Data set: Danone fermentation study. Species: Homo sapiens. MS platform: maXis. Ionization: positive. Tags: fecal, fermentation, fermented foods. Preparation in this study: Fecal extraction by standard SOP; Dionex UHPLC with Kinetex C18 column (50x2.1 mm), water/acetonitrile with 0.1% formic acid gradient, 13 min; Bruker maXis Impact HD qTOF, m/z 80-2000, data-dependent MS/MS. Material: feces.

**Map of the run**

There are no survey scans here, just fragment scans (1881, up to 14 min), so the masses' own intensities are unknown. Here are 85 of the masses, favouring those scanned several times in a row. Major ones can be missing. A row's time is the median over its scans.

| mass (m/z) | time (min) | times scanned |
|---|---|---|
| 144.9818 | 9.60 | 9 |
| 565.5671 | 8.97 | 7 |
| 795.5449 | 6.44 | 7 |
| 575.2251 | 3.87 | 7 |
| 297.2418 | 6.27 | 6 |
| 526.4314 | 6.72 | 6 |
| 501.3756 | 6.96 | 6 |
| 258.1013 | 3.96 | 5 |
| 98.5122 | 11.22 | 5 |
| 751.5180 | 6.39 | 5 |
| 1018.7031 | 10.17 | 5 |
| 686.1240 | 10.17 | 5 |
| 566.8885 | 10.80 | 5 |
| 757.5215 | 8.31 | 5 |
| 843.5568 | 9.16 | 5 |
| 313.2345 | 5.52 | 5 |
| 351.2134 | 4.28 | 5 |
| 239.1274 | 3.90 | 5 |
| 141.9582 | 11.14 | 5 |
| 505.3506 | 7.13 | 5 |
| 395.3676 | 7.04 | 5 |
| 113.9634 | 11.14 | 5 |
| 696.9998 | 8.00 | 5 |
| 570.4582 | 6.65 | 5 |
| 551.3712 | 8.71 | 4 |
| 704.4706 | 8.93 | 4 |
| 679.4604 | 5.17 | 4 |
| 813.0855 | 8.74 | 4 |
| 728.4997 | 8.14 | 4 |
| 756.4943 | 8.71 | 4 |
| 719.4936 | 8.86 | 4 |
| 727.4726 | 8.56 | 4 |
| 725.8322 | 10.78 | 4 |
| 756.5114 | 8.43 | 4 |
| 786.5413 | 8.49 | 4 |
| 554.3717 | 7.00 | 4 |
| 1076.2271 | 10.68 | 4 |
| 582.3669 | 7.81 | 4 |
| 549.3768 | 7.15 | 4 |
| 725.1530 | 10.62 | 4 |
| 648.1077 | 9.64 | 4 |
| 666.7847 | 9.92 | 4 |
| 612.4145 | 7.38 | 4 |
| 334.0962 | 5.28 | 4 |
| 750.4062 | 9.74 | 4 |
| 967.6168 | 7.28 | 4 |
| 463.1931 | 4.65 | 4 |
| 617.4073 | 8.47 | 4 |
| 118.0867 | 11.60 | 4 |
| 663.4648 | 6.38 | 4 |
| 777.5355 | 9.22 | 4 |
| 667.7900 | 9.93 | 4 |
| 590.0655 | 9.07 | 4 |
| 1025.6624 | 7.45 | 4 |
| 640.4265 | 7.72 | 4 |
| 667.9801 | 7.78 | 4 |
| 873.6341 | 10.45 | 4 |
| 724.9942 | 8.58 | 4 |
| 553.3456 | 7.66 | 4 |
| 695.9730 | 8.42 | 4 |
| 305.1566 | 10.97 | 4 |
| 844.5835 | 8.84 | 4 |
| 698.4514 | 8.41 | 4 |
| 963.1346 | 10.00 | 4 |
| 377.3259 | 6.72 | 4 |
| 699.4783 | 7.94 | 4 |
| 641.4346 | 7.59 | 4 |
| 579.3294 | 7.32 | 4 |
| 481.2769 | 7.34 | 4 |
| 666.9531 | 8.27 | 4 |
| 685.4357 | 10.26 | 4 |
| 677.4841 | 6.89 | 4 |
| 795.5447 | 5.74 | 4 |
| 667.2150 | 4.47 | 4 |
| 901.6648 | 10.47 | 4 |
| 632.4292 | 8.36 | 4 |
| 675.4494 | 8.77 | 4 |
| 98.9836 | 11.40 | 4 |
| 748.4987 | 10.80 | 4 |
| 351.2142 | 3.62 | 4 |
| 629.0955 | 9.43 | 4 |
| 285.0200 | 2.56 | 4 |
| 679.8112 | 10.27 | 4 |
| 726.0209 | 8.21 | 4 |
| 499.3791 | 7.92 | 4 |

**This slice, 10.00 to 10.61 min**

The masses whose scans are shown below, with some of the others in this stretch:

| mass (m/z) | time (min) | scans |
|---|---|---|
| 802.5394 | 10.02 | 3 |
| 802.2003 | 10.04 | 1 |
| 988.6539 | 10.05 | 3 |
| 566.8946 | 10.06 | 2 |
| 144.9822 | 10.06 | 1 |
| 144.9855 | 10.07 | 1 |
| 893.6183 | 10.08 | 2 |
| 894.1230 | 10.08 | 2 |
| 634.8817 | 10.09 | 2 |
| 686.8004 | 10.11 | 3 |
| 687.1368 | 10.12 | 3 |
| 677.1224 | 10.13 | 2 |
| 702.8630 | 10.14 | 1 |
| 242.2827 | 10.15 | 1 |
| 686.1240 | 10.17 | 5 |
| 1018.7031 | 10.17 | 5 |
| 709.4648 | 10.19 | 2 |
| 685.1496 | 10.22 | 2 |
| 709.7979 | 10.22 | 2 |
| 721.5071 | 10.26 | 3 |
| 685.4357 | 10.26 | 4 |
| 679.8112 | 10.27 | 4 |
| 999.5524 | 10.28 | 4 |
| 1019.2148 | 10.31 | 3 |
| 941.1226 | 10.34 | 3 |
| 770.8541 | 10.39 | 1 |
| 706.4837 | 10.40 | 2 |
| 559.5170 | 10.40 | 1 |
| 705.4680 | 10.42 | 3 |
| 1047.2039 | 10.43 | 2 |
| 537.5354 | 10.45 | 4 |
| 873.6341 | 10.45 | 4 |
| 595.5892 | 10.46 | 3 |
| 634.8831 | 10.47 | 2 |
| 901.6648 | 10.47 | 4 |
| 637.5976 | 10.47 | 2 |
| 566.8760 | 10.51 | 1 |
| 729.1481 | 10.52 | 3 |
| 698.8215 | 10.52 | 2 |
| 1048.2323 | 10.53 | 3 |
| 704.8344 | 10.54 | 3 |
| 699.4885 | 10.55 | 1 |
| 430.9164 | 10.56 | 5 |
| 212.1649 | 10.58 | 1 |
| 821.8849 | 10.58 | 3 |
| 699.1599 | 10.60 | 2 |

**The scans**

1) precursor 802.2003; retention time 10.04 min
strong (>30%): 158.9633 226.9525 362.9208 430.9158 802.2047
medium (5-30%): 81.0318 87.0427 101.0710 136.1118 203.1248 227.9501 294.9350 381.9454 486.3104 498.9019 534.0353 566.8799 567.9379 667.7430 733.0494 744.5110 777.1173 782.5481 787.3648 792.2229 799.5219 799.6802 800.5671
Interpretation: By mass alone: 136.1118 C9H14N+, 101.0710 C4H9N2O+.

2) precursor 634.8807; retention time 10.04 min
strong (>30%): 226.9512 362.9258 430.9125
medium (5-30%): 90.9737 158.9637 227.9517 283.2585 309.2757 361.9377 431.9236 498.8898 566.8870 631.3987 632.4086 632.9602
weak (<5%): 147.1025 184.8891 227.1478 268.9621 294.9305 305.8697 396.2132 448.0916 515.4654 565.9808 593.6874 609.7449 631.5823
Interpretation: Likely salt cluster ion.

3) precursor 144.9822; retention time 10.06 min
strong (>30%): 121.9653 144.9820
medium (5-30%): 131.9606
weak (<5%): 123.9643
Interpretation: Likely inorganic or metal-containing ion.

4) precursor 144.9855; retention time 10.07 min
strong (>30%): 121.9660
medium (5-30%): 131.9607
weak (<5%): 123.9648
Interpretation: Tentative composition C5H2N2NaS+. Much of the strong signal is not assigned to this ion.

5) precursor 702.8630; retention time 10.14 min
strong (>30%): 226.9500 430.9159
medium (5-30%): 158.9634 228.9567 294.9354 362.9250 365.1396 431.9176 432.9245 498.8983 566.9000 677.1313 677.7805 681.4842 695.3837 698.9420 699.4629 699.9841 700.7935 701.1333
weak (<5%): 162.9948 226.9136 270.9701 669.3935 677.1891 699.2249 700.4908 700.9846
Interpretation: Likely salt cluster ion. This scan alone may not settle the call.

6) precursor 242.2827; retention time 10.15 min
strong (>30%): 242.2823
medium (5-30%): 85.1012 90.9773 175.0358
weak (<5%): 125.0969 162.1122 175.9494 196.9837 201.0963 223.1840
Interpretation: Ion formula C16H36N+; adduct and structure open. This scan alone may not settle the call.

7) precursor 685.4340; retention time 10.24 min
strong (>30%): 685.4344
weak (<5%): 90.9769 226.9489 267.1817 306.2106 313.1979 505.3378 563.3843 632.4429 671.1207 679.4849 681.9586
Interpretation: Ion formula C42H63NaO4P+; adduct and structure open. This ion alone may not settle the call.

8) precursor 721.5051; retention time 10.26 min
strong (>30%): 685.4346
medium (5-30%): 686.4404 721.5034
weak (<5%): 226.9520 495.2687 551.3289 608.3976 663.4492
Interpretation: Tentative composition C44H70N2O4P+. This ion alone may not settle the call. Much of the strong signal is not assigned to this ion.

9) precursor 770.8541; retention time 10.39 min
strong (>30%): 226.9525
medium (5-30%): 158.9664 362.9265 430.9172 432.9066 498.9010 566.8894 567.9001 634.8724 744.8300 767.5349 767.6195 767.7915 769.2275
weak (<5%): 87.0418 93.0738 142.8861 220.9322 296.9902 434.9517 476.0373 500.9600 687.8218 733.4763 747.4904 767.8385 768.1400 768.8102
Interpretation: Likely salt cluster ion. This scan alone may not settle the call.

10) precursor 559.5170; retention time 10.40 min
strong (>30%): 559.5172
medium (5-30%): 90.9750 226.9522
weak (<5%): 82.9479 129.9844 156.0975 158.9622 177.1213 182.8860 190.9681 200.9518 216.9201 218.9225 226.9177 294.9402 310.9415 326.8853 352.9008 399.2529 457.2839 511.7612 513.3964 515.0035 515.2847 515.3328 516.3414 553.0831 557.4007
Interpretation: Tentative composition C34H68N2NaO2+. This ion alone may not settle the call.

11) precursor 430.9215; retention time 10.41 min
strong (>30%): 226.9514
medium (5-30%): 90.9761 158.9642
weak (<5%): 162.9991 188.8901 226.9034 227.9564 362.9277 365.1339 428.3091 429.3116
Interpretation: Likely inorganic or metal-containing ion.

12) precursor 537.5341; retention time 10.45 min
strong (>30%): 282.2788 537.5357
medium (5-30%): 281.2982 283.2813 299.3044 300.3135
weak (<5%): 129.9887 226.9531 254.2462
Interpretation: [M+H]+ of C34H68N2O2; a weak lead is N-[2-(hexadecanoylamino)ethyl]hexadecanamide, CCCCCCCCCCCCCCCC(=O)NCCNC(=O)CCCCCCCCCCCCCCC or something close to it.
Peak formulas, by exact mass: 537.5357 = C34H69N2O2+ (precursor) | 299.3044 = C18H39N2O+ | 282.2788 = C18H36NO+

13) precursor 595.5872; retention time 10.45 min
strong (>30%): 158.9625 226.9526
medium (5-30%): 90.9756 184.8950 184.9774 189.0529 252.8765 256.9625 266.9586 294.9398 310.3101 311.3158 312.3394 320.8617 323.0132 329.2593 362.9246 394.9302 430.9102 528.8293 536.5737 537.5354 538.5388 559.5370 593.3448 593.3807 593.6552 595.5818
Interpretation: Likely inorganic or metal-containing ion.

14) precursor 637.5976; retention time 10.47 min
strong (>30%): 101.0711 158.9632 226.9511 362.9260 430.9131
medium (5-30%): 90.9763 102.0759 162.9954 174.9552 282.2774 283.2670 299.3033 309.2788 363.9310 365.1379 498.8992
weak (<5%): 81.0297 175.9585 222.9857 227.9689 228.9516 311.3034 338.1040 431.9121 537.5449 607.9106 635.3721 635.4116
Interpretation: Likely inorganic or metal-containing ion.

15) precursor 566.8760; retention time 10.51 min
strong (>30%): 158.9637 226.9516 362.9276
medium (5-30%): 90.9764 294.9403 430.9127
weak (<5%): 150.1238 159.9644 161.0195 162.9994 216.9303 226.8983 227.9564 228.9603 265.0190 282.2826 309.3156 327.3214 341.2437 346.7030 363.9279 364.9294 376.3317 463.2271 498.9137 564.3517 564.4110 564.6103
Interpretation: Likely inorganic or metal-containing ion.

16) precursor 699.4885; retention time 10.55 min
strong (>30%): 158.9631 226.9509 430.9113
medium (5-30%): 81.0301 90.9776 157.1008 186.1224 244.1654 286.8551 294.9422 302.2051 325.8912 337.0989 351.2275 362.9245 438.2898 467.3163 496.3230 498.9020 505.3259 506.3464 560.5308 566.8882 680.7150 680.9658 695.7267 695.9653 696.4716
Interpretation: By mass alone: 157.1008 C12H13+.

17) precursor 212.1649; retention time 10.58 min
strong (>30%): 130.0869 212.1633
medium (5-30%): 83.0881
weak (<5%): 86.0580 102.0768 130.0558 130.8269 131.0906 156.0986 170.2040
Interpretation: Ion C12H22NO2+, likely [M+H]+ of C12H21NO2; structure open.
Peak formulas, by exact mass: 212.1633 = C12H22NO2+ (precursor) | 130.0869 = C6H12NO2+ loss of C6H10
Candidates for C12H21NO2 [M+H]+, with the chance of each: 0.14 N,N-bis(oxiran-2-ylmethyl)cyclohexanamine, C1CCC(N(CC2CO2)CC2CO2)CC1 | 0.05 1-cyclohexylpiperidine-4-carboxylic acid, O=C(O)C1CCN(C2CCCCC2)CC1 | 0.81 something else

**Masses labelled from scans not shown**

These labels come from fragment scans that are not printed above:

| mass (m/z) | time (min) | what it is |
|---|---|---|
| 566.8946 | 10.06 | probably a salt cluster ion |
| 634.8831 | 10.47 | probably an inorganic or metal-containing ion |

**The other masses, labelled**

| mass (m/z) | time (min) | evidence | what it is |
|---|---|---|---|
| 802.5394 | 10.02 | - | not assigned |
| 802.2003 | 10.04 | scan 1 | not assigned |
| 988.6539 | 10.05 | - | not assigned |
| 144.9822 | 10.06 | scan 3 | probably an inorganic or metal-containing ion |
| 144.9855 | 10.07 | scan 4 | tentatively C5H2N2NaS+ (the spectrum may be mixed) |
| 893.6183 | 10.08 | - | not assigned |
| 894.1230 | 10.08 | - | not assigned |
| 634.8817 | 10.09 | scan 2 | probably a salt cluster ion |
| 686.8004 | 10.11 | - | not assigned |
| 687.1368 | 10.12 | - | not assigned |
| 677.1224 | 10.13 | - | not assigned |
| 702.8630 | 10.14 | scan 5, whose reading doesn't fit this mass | not assigned |
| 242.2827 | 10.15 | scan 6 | probably C16H36N+ |
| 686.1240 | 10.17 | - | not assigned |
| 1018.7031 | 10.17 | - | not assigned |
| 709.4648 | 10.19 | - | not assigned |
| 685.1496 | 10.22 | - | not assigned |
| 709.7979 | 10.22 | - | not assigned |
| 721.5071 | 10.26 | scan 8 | tentatively C44H70N2O4P+ (the spectrum may be mixed) |
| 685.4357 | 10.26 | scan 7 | probably C42H63NaO4P+ |
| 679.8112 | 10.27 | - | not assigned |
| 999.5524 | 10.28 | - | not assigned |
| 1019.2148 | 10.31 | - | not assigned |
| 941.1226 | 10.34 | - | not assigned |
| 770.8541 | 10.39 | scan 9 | probably a salt cluster ion |
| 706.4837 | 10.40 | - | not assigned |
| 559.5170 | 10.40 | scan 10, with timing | probably [M+Na]+ of the molecule that gives 537.5354 (tentatively N-[2-(hexadecanoylamino)ethyl]hexadecanamide or an isomer), usually a lab contaminant |
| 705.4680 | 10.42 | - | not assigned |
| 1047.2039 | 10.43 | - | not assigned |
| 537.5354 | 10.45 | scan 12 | tentatively N-[2-(hexadecanoylamino)ethyl]hexadecanamide or an isomer, C34H68N2O2 [M+H]+, usually a lab contaminant |
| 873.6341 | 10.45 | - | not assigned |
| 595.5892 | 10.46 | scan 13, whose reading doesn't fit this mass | not assigned |
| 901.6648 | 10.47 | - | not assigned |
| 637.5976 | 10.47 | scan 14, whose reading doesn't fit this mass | not assigned |
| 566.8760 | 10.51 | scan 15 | probably an inorganic or metal-containing ion |
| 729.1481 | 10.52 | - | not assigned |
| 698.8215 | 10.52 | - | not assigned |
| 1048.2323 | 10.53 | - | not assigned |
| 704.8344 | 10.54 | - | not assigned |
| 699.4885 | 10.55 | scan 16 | not assigned |
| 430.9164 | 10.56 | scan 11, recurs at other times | probably an inorganic or metal-containing ion (perhaps background, or a peak's tail) |
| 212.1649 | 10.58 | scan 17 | probably C12H21NO2 [M+H]+ |
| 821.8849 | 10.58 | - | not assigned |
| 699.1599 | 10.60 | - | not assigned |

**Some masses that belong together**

- At 10.45 min, 2 masses probably come from one molecule, tentatively N-[2-(hexadecanoylamino)ethyl]hexadecanamide or an isomer (C34H68N2O2), usually a lab contaminant: 537.5354 [M+H]+ and 559.5170 [M+Na]+.